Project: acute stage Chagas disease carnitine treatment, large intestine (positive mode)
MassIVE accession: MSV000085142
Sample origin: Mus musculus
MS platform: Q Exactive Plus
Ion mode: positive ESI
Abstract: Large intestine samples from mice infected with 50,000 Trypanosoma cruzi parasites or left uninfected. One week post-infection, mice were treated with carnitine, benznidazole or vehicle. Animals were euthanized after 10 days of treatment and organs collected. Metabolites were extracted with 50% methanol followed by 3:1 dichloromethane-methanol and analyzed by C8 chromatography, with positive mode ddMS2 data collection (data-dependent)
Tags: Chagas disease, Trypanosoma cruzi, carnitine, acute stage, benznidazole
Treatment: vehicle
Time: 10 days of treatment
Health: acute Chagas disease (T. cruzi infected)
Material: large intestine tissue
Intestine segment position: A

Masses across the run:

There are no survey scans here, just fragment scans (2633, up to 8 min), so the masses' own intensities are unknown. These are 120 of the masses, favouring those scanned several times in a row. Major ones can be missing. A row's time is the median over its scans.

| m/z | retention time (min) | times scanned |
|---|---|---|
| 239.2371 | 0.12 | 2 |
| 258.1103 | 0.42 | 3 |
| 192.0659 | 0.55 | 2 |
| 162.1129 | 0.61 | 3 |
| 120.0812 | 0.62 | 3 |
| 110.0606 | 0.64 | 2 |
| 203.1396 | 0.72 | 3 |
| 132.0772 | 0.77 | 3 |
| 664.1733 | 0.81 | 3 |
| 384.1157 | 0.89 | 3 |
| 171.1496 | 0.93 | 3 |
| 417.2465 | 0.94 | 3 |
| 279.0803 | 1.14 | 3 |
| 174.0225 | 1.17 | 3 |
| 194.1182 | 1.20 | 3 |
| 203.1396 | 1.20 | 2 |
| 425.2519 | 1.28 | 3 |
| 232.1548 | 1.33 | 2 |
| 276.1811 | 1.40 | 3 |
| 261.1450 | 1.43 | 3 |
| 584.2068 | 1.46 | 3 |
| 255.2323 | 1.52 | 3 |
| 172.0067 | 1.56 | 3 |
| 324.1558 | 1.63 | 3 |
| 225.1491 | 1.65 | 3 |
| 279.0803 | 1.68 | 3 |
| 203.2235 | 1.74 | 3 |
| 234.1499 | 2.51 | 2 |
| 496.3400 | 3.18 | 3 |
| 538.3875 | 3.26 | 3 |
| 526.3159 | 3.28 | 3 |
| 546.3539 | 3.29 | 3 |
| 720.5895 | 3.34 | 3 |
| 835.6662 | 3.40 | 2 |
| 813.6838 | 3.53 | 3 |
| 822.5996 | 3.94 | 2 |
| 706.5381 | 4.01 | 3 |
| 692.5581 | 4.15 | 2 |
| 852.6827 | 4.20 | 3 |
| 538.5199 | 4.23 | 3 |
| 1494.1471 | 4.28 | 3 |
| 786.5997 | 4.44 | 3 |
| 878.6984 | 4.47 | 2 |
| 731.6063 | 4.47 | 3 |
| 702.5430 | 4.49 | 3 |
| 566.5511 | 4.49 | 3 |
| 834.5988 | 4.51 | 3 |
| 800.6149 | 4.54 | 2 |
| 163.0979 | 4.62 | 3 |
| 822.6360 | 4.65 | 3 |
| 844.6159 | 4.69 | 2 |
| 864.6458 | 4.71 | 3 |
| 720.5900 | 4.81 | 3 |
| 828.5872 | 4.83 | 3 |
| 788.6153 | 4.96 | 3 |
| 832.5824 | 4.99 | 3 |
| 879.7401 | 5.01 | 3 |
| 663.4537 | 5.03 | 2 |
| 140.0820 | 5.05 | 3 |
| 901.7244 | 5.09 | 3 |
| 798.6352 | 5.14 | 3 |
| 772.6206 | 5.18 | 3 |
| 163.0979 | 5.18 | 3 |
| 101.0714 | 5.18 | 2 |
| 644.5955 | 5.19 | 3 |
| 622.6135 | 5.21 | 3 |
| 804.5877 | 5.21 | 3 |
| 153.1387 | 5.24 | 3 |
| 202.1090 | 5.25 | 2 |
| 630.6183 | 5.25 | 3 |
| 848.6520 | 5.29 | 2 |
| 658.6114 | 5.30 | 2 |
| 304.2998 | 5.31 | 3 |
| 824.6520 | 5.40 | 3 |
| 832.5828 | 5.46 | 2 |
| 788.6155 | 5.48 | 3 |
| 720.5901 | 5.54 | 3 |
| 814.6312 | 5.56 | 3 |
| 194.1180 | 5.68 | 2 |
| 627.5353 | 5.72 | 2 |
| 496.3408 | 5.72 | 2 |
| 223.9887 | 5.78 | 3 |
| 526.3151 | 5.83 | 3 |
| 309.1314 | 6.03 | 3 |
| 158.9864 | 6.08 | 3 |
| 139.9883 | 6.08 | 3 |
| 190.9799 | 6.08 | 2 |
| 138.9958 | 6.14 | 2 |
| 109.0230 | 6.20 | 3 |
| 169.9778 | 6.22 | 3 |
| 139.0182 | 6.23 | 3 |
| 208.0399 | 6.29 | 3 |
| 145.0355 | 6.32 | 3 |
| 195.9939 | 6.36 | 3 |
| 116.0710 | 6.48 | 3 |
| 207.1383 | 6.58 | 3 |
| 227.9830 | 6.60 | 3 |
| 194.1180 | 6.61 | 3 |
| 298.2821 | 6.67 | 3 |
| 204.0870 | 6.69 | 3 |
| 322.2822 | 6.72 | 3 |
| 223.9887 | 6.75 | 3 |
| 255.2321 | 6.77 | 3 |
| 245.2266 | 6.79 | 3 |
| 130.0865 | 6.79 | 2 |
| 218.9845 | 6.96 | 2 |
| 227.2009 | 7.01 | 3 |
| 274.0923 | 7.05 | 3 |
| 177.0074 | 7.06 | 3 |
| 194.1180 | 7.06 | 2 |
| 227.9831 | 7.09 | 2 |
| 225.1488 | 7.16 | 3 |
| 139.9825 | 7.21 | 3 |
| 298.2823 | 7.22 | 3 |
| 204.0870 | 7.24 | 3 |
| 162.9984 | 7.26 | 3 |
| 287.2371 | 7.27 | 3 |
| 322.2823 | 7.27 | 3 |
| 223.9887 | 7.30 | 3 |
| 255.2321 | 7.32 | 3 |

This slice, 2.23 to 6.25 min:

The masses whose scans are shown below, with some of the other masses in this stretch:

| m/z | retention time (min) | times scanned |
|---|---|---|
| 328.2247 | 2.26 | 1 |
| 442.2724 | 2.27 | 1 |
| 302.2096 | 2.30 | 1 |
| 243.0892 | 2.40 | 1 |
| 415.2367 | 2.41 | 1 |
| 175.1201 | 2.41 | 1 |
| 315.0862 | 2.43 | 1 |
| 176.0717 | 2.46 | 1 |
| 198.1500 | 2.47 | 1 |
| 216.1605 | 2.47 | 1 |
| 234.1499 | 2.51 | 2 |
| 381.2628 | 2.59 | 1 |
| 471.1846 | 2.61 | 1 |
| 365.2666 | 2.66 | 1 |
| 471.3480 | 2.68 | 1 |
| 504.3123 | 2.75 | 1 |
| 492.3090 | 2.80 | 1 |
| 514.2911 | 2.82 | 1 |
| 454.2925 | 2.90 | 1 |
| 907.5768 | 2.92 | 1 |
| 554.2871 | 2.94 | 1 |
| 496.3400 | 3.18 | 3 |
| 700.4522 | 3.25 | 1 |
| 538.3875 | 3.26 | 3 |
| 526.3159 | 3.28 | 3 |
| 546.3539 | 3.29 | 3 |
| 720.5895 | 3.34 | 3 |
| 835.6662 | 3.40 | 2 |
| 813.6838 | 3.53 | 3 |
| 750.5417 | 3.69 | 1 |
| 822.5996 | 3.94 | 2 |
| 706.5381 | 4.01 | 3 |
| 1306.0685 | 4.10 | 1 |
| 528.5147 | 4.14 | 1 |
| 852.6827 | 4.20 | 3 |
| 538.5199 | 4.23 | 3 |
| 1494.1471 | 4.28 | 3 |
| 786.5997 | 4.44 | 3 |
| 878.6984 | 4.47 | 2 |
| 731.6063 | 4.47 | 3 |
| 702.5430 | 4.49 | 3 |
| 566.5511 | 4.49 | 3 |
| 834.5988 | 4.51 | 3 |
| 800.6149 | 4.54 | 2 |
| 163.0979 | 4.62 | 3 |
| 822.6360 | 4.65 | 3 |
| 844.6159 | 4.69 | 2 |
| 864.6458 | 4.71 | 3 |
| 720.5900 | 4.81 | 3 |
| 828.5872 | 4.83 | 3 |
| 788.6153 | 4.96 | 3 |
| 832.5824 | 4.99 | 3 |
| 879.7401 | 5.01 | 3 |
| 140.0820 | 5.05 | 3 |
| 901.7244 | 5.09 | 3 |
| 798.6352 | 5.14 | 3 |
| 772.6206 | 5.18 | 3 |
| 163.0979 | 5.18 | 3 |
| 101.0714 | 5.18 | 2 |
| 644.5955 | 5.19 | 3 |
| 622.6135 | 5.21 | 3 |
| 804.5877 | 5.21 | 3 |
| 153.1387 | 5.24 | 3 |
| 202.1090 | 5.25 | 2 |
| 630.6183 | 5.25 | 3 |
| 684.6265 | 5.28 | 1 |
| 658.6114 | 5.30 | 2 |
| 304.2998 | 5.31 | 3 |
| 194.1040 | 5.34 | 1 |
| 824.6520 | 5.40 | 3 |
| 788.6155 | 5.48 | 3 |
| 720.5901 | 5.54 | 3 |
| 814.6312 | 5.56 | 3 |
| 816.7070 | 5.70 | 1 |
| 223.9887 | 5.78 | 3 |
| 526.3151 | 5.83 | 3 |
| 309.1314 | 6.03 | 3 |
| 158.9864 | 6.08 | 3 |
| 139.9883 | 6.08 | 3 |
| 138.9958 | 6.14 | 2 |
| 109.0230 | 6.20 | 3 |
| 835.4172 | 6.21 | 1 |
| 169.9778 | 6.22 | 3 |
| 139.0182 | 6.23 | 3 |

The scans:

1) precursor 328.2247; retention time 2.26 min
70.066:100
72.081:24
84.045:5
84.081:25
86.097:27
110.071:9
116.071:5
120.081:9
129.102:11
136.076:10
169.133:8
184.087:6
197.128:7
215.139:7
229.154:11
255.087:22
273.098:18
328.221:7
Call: By mass alone: 120.081 C8H10N+, 110.071 C5H8N3+, 86.097 C5H12N+, 84.081 C5H10N+, 84.045 C4H6NO+, 72.081 C4H10N+, 70.066 C4H8N+. No formula scored well. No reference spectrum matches.

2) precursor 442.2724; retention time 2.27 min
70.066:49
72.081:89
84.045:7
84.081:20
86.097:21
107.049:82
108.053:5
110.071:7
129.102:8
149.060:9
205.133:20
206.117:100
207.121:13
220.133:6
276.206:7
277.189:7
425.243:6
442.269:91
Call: C25H36N3O4+; most likely C25H35N3O4 as [M+H]+. No structure assigned. (p = 0.96). Class: Phenols.
Peak formulas, by exact mass: 442.269 precursor; 425.243 C25H33N2O4+ (loss of NH3); 276.206 C16H26N3O+; 220.133 C13H18NO2+; 206.117 C12H16NO2+; 205.133 C12H17N2O+; 149.060 C9H9O2+; 129.102 C6H13N2O+; 110.071 C5H8N3+; 107.049 C7H7O+; 86.097 C5H12N+; 84.081 C5H10N+; 84.045 C4H6NO+; 72.081 C4H10N+; 70.066 C4H8N+
Ranked candidates for C25H35N3O4 [M+H]+: 0.17 NCCCCN(CCCNC(=O)CCc1ccc(O)cc1)C(=O)CCc1ccc(O)cc1 (in silico); 0.03 O=C(CCc1ccc(O)cc1)NCCCCNCCCNC(=O)CCc1ccc(O)cc1 (in silico); 0.80 something else

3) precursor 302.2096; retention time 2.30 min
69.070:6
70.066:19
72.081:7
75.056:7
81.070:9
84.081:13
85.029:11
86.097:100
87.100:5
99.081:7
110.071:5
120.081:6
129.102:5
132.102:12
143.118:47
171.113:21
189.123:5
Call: C14H28N3O4+; most likely C14H27N3O4 as [M+H]+. No structure assigned. (p = 0.95).
Peak formulas, by exact mass: 189.123 C8H17N2O3+; 171.113 C8H15N2O2+; 143.118 C7H15N2O+; 132.102 C6H14NO2+; 129.102 C6H13N2O+; 120.081 C8H10N+; 110.071 C5H8N3+; 99.081 C6H11O+; 86.097 C5H12N+; 85.029 C4H5O2+; 84.081 C5H10N+; 81.070 C6H9+; 75.056 C2H7N2O+; 72.081 C4H10N+; 70.066 C4H8N+; 69.070 C5H9+
Ranked candidates for C14H27N3O4 [M+H]+: 0.17 Gly-Ile-Ile, CCC(C)C(NC(=O)C(NC(=O)CN)C(C)CC)C(=O)O; 0.05 Gly-Leu-Ile, CCC(C)C(NC(=O)C(CC(C)C)NC(=O)CN)C(=O)O; 0.04 Gly-Ile-Leu, CCC(C)C(NC(=O)CN)C(=O)NC(CC(C)C)C(=O)O; 0.74 something else

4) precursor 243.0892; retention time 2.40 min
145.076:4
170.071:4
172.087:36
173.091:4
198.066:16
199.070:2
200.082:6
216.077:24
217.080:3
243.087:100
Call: [M+H]+ of lumichrome (C12H10N4O2); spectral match. Cc1cc2nc3[nH]c(=O)[nH]c(=O)c3nc2cc1C.
Peak formulas, by exact mass: 243.087 precursor; 216.077 C11H10N3O2+ (loss of HCN); 200.082 C11H10N3O+ (loss of HNCO); 198.066 C11H8N3O+ (loss of CH3NO); 172.087 C10H10N3+ (loss of C2HNO2); 170.071 C10H8N3+ (loss of C2H3NO2); 145.076 C9H9N2+ (loss of C3H2N2O2)

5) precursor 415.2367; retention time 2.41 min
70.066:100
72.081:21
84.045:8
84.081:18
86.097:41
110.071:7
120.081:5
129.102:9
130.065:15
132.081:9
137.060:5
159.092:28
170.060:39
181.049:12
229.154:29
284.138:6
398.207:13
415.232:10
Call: Ion formula probably C22H31N4O4+. A better scan would help confirm this. (p = 0.65).
Peak formulas, by exact mass: 415.232 precursor; 398.207 C22H28N3O4+ (loss of NH3); 229.154 C11H21N2O3+; 181.049 C9H9O4+; 170.060 C11H8NO+; 159.092 C10H11N2+; 137.060 C8H9O2+; 132.081 C9H10N+; 130.065 C9H8N+; 129.102 C6H13N2O+; 120.081 C8H10N+; 110.071 C5H8N3+; 86.097 C5H12N+; 84.081 C5H10N+; 84.045 C4H6NO+; 72.081 C4H10N+; 70.066 C4H8N+
Ranked candidates for C22H30N4O4 [M+H]+: 0.31 CCC(C)C(NC(=O)C1CCCN1C(=O)C(N)Cc1c[nH]c2ccccc12)C(=O)O; 0.03 CC(C)CC(NC(=O)C1CCCN1C(=O)C(N)Cc1c[nH]c2ccccc12)C(=O)O; 0.66 something else

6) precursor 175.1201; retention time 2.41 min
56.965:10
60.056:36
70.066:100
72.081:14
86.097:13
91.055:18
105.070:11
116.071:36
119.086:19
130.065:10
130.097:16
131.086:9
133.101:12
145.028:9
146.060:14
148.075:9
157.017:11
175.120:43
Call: By mass alone: 130.097 C5H12N3O+, 116.071 C5H10NO2+, 86.097 C5H12N+, 72.081 C4H10N+, 70.066 C4H8N+. No formula scored well. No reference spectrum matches.

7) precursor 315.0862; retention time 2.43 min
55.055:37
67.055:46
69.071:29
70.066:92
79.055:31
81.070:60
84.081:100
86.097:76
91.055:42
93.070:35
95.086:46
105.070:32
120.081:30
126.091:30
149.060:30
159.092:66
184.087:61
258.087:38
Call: By mass alone: 159.092 C10H11N2+, 120.081 C8H10N+, 105.070 C8H9+, 95.086 C7H11+, 93.070 C7H9+, 91.055 C7H7+, 86.097 C5H12N+, 84.081 C5H10N+, 81.070 C6H9+, 79.055 C6H7+, 70.066 C4H8N+, 69.071 C5H9+, 67.055 C5H7+, 55.055 C4H7+. No formula scored well. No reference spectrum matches.

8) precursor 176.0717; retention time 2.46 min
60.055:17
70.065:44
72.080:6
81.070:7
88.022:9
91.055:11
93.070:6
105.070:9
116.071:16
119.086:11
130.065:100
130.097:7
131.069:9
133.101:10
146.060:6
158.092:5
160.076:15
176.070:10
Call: Ion formula probably C10H10NO2+. The call may need more than this one scan.

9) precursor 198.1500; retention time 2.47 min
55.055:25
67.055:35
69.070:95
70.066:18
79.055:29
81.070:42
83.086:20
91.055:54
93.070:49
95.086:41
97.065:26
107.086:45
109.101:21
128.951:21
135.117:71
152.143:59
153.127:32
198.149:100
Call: Composition C11H20NO2+; not identified further. (p = 1.00).
Peak formulas, by exact mass: 198.149 precursor; 153.127 C10H17O+ (loss of CH3NO); 152.143 C10H18N+ (loss of CH2O2); 135.117 C10H15+ (loss of CH5NO2); 109.101 C8H13+ (loss of C3H7NO2); 107.086 C8H11+ (loss of C3H9NO2); 97.065 C6H9O+; 95.086 C7H11+; 93.070 C7H9+; 91.055 C7H7+; 83.086 C6H11+; 81.070 C6H9+; 79.055 C6H7+; 70.066 C4H8N+; 69.070 C5H9+; 67.055 C5H7+; 55.055 C4H7+
Ranked candidates: 0.09 azacyclododecane-2,12-dione, O=C1CCCCCCCCCC(=O)N1 as [M+H]+; 0.03 11-amino-11-oxoundecanoic acid, NC(=O)CCCCCCCCCC(=O)O as [M+H-H2O]+ (in silico); 0.88 something else

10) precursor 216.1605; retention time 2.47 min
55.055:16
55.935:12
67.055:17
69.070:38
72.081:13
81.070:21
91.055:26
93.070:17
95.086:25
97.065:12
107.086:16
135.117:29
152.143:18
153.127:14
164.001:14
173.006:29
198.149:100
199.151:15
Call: Ion formula probably C11H22NO3+. (p = 0.89).
Peak formulas, by exact mass: 198.149 C11H20NO2+ (loss of H2O); 153.127 C10H17O+ (loss of CH5NO2); 152.143 C10H18N+ (loss of CH2O2 + H2O); 135.117 C10H15+; 107.086 C8H11+; 97.065 C6H9O+; 95.086 C7H11+; 93.070 C7H9+; 91.055 C7H7+; 81.070 C6H9+; 72.081 C4H10N+; 69.070 C5H9+; 67.055 C5H7+; 55.055 C4H7+

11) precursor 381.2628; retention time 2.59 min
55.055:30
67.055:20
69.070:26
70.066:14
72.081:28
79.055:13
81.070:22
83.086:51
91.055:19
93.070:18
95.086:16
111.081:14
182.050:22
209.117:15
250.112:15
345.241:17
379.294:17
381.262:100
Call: By mass alone: 111.081 C7H11O+, 95.086 C7H11+, 93.070 C7H9+, 91.055 C7H7+, 83.086 C6H11+, 81.070 C6H9+, 79.055 C6H7+, 72.081 C4H10N+, 70.066 C4H8N+, 69.070 C5H9+, 67.055 C5H7+, 55.055 C4H7+. No formula scored well. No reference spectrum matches.

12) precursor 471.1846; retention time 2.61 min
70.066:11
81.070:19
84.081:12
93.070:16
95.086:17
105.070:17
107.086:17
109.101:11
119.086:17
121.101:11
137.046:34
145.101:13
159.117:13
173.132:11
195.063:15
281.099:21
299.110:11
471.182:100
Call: By mass alone: 173.132 C13H17+, 159.117 C12H15+, 145.101 C11H13+, 121.101 C9H13+, 119.086 C9H11+, 109.101 C8H13+, 107.086 C8H11+, 105.070 C8H9+, 95.086 C7H11+, 93.070 C7H9+, 84.081 C5H10N+, 81.070 C6H9+, 70.066 C4H8N+. No formula scored well. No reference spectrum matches.

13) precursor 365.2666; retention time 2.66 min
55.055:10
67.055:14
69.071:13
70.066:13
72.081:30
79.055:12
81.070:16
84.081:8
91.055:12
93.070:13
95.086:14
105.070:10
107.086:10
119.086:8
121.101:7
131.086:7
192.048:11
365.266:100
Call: By mass alone: 131.086 C10H11+, 121.101 C9H13+, 119.086 C9H11+, 107.086 C8H11+, 105.070 C8H9+, 95.086 C7H11+, 93.070 C7H9+, 91.055 C7H7+, 84.081 C5H10N+, 81.070 C6H9+, 79.055 C6H7+, 72.081 C4H10N+, 70.066 C4H8N+, 69.071 C5H9+, 67.055 C5H7+, 55.055 C4H7+. No formula scored well. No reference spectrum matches.

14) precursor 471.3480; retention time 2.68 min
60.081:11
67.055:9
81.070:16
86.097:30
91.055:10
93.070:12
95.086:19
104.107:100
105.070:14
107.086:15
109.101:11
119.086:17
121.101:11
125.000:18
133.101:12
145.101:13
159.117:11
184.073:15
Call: By mass alone: 159.117 C12H15+, 145.101 C11H13+, 133.101 C10H13+, 121.101 C9H13+, 119.086 C9H11+, 109.101 C8H13+, 107.086 C8H11+, 105.070 C8H9+, 104.107 C5H14NO+, 95.086 C7H11+, 93.070 C7H9+, 91.055 C7H7+, 86.097 C5H12N+, 81.070 C6H9+, 67.055 C5H7+, 60.081 C3H10N+. No formula scored well. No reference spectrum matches.

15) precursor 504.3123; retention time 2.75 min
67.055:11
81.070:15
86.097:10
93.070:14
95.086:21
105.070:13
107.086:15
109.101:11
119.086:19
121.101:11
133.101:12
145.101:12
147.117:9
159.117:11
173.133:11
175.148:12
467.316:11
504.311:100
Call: Tentatively CSCCNC1CCC2(C)C(C1)CC(O)C1C2CC(O)C2(C)C(C(C)CCC(=O)O)CCC12 or a related isomer (C27H47NO4S, [M+Na]+). (p = 0.59). Class: Steroids and steroid derivatives. This ion alone may not settle the call.
Peak formulas, by exact mass: 504.311 precursor; 175.148 C13H19+; 173.133 C13H17+; 159.117 C12H15+; 147.117 C11H15+; 145.101 C11H13+; 133.101 C10H13+; 121.101 C9H13+; 119.086 C9H11+; 109.101 C8H13+; 107.086 C8H11+; 105.070 C8H9+; 95.086 C7H11+; 93.070 C7H9+; 86.097 C5H12N+; 81.070 C6H9+; 67.055 C5H7+

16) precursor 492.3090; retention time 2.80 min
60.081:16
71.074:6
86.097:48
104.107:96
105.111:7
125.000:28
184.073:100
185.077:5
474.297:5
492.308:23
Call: Tentatively the lipid LPC 16:2 (C24H46NO7P, [M+H]+). (p = 0.65).
Peak formulas, by exact mass: 492.308 precursor; 474.297 C24H45NO6P+ (loss of H2O); 184.073 C5H15NO4P+; 125.000 C2H6O4P+; 104.107 C5H14NO+; 86.097 C5H12N+; 60.081 C3H10N+

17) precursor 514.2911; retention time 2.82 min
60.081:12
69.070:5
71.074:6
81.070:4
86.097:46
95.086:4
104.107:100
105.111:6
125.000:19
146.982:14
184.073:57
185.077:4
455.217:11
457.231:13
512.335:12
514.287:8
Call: Appears at about the same time as scan 16, and together they fit one molecule, C24H46NO7P, as [M+H]+ there and [M+Na]+ here. From this scan alone: Tentatively the lipid LPC 18:5 (C26H44NO7P, [M+H]+). A better scan would help confirm this. (p = 0.63).
Peak formulas, by exact mass: 184.073 C5H15NO4P+; 125.000 C2H6O4P+; 104.107 C5H14NO+; 95.086 C7H11+; 86.097 C5H12N+; 81.070 C6H9+; 69.070 C5H9+; 60.081 C3H10N+

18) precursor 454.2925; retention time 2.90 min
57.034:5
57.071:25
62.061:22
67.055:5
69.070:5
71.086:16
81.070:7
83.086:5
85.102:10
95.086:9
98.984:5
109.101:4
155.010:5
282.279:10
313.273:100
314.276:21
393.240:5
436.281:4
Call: [M+H]+ of LPE 16:0, C21H44NO7P (rule-based lipid annotation).
Peak formulas, by exact mass: 436.281 C21H43NO6P+ (loss of H2O); 393.240 C19H38O6P+ (loss of C2H7NO); 313.273 C19H37O3+; 282.279 C18H36NO+; 155.010 C3H8O5P+; 109.101 C8H13+; 98.984 H4O4P+; 95.086 C7H11+; 85.102 C6H13+; 83.086 C6H11+; 81.070 C6H9+; 71.086 C5H11+; 69.070 C5H9+; 67.055 C5H7+; 62.061 C2H8NO+; 57.071 C4H9+; 57.034 C3H5O+

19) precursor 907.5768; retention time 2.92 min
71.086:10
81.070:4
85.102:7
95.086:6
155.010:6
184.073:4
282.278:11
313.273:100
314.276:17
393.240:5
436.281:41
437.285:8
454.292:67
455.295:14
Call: Elutes with scan 18, and the two masses fit one molecule, C21H44NO7P, as [M+H]+ there and [2M+H]+ here. So this ion is probably C42H89N2O14P2+.

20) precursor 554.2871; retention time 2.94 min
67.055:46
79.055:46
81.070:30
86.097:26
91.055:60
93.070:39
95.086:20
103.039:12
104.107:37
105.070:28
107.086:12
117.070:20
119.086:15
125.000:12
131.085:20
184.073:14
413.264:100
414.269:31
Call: By mass alone: 131.085 C10H11+, 119.086 C9H11+, 117.070 C9H9+, 107.086 C8H11+, 105.070 C8H9+, 104.107 C5H14NO+, 103.039 C4H7O3+, 95.086 C7H11+, 93.070 C7H9+, 91.055 C7H7+, 86.097 C5H12N+, 81.070 C6H9+, 79.055 C6H7+, 67.055 C5H7+. Formula candidates: C30H40N3O7+, score 0.16; C25H45N3NaO7S+, score 0.12. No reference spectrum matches.

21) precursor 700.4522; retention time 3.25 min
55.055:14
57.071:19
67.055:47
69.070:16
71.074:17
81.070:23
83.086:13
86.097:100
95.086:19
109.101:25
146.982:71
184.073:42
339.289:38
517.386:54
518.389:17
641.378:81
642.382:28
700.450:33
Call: Likely the lipid PC 27:1;O (C35H68NO9P, [M+Na]+). (p = 0.72).
Peak formulas, by exact mass: 700.450 precursor; 641.378 C32H59NaO9P+ (loss of C3H9N); 517.386 C30H54NaO5+; 146.982 C2H5NaO4P+; 109.101 C8H13+; 95.086 C7H11+; 86.097 C5H12N+; 83.086 C6H11+; 81.070 C6H9+; 69.070 C5H9+; 67.055 C5H7+; 57.071 C4H9+; 55.055 C4H7+

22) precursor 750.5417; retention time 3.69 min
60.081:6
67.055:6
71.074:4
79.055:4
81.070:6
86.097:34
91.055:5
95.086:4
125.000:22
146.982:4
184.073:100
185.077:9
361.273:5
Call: Ion formula probably C43H77NO7P+.
Peak formulas, by exact mass: 184.073 C5H15NO4P+; 125.000 C2H6O4P+; 95.086 C7H11+; 91.055 C7H7+; 86.097 C5H12N+; 81.070 C6H9+; 79.055 C6H7+; 67.055 C5H7+; 60.081 C3H10N+

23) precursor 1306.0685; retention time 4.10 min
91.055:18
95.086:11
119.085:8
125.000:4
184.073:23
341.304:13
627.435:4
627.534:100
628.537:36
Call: By mass alone: 119.085 C9H11+, 95.086 C7H11+, 91.055 C7H7+. No formula scored well. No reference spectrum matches.

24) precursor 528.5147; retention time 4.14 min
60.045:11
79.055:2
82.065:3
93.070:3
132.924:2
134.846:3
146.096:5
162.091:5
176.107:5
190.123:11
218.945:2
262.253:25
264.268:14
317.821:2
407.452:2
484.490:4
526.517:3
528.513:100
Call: Tentatively the lipid Cer 36:2;O2 (C36H69NO3, [M+H-2H2O]+). This ion alone may not settle the call. (p = 0.56).
Peak formulas, by exact mass: 528.513 precursor; 484.490 C34H62N+ (loss of C2H4O); 264.268 C18H34N+; 262.253 C18H32N+; 190.123 C12H16NO+; 176.107 C11H14NO+; 162.091 C10H12NO+; 146.096 C10H12N+; 93.070 C7H9+; 82.065 C5H8N+; 79.055 C6H7+; 60.045 C2H6NO+

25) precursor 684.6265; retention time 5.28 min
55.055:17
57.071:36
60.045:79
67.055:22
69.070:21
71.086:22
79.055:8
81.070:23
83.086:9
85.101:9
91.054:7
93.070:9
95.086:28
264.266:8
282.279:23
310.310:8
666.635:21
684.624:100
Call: By mass alone: 95.086 C7H11+, 93.070 C7H9+, 91.054 C7H7+, 85.101 C6H13+, 83.086 C6H11+, 81.070 C6H9+, 79.055 C6H7+, 71.086 C5H11+, 69.070 C5H9+, 67.055 C5H7+, 60.045 C2H6NO+, 57.071 C4H9+, 55.055 C4H7+. Formula candidates: C45H82NO3+, score 0.40. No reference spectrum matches.

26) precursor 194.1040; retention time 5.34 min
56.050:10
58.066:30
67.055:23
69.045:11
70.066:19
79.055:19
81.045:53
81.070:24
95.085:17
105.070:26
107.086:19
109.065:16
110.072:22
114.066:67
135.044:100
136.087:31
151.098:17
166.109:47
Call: Ion formula probably C8H12N5O+. The call may need more than this one scan. (p = 0.81).
Peak formulas, by exact mass: 166.109 C7H12N5+ (loss of CO); 151.098 C7H11N4+ (loss of HNCO); 136.087 C7H10N3+ (loss of CH2N2O); 135.044 C6H5N3O+•; 114.066 C4H8N3O+ (loss of C4H4N2); 110.072 C5H8N3+ (loss of C3H4N2O); 81.045 C4H5N2+; 70.066 C4H8N+; 69.045 C3H5N2+; 67.055 C5H7+; 58.066 C3H8N+; 56.050 C3H6N+

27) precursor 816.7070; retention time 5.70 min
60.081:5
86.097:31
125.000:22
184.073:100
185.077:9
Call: By mass alone: 86.097 C5H12N+, 60.081 C3H10N+. No formula scored well. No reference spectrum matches.

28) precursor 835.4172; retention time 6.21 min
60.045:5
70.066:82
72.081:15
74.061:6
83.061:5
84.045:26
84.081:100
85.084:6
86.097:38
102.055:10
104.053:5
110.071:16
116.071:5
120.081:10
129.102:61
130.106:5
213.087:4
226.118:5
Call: By mass alone: 120.081 C8H10N+, 116.071 C5H10NO2+, 110.071 C5H8N3+, 102.055 C4H8NO2+, 86.097 C5H12N+, 84.081 C5H10N+, 84.045 C4H6NO+, 74.061 C3H8NO+, 72.081 C4H10N+, 70.066 C4H8N+. No formula scored well. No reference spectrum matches.

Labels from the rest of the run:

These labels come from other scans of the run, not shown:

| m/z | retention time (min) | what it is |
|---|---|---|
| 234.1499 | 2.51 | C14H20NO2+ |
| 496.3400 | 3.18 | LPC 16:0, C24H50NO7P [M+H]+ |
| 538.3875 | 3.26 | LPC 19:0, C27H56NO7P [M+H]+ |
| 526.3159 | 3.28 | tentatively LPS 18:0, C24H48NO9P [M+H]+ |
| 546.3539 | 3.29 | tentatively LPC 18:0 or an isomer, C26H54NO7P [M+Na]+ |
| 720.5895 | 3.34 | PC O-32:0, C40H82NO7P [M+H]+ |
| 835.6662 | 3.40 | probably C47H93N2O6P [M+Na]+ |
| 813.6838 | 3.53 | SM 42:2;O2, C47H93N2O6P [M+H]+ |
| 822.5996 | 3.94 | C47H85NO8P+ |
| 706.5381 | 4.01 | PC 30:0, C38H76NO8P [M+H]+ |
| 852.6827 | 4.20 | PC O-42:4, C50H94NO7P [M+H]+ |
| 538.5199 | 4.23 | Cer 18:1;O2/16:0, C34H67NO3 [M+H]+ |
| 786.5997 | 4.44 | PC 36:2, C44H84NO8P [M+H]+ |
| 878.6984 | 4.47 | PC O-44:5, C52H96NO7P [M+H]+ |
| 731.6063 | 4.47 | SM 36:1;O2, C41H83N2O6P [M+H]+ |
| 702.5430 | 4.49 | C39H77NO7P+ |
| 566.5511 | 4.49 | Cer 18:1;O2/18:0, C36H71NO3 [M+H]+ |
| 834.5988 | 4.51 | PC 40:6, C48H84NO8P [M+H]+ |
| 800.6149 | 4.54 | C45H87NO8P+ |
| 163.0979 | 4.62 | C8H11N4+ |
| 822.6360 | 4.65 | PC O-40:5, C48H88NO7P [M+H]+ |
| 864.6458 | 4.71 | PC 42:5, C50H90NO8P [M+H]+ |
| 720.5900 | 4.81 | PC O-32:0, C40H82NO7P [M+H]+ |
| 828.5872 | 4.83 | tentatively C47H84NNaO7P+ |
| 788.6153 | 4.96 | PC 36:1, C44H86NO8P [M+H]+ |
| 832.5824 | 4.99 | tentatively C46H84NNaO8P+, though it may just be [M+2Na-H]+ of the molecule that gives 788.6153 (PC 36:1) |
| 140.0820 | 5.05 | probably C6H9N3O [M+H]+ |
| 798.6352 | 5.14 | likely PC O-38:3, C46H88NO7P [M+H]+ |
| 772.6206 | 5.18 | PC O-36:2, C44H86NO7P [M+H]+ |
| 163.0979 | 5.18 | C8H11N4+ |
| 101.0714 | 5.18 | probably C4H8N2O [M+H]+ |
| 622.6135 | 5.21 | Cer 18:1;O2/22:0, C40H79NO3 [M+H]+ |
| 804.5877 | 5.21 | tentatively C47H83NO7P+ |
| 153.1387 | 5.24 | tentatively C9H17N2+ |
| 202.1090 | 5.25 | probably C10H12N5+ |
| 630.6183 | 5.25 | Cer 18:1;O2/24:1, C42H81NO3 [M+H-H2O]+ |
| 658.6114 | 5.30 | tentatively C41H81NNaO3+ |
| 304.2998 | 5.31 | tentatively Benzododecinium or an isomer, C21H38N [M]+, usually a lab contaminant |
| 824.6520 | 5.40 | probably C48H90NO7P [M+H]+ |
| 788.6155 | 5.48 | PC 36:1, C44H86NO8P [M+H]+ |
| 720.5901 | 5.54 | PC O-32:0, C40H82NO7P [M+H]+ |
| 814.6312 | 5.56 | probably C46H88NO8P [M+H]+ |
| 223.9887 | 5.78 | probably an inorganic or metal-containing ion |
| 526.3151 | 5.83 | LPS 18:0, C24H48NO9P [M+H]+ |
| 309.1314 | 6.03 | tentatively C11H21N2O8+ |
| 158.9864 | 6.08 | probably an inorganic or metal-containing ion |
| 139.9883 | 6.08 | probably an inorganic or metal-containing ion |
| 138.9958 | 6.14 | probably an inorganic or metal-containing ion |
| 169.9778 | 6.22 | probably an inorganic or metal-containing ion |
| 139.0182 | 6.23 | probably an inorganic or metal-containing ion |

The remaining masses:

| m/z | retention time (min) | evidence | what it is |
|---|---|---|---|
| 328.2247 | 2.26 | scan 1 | unknown |
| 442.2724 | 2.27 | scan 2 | probably C25H35N3O4 [M+H]+ |
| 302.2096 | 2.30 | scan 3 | probably C14H27N3O4 [M+H]+ |
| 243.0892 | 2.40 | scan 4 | putatively lumichrome, C12H10N4O2 [M+H]+ |
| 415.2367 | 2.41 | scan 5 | tentatively C22H31N4O4+ |
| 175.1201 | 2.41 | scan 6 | unknown |
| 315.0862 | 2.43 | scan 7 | unknown |
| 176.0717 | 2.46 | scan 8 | tentatively C10H10NO2+ |
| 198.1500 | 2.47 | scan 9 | C11H20NO2+ |
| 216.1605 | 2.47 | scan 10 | tentatively C11H22NO3+ |
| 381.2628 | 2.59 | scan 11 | unknown |
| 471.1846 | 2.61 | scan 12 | unknown |
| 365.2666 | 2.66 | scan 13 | unknown |
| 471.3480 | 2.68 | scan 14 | unknown |
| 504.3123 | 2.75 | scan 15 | tentatively CSCCNC1CCC2(C)C(C1)CC(O)C1C2CC(O)C2(C)C(C(C)CCC(=O)O)CCC12 or an isomer, C27H47NO4S [M+Na]+ |
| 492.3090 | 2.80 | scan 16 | tentatively LPC 16:2, C24H46NO7P [M+H]+ |
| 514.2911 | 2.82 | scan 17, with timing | tentatively LPC 18:5, C26H44NO7P [M+H]+, though it may just be [M+Na]+ of the molecule that gives 492.3090 (tentatively LPC 16:2) |
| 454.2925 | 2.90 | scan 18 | LPE 16:0, C21H44NO7P [M+H]+ |
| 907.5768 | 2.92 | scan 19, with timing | probably [2M+H]+ of the molecule that gives 454.2925 (LPE 16:0) |
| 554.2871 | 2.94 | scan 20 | unknown |
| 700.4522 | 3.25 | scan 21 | likely PC 27:1;O, C35H68NO9P [M+Na]+ |
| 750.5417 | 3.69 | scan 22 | tentatively C43H77NO7P+ |
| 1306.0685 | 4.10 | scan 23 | unknown |
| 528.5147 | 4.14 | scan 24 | tentatively Cer 36:2;O2, C36H69NO3 [M+H-2H2O]+ |
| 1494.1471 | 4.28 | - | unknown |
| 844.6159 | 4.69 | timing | probably [M+Na]+ of the molecule that gives 822.6360 (PC O-40:5) |
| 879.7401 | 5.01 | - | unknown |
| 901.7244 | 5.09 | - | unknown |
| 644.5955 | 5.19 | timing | probably [M+Na]+ of the molecule that gives 622.6135 (Cer 18:1;O2/22:0) |
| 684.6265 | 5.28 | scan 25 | unknown |
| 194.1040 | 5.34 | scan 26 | tentatively C8H12N5O+ |
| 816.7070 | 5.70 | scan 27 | unknown |
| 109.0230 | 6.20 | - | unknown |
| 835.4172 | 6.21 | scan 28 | unknown |

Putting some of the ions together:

- At 2.90 min, 2 masses probably come from one molecule, LPE 16:0 (C21H44NO7P): 454.2925 [M+H]+ and 907.5768 [2M+H]+.
- At 4.65 min, 2 masses probably come from one molecule, PC O-40:5 (C48H88NO7P): 822.6360 [M+H]+ and 844.6159 [M+Na]+.
- At 5.21 min, 2 masses probably come from one molecule, Cer 18:1;O2/22:0 (C40H79NO3): 622.6135 [M+H]+ and 644.5955 [M+Na]+.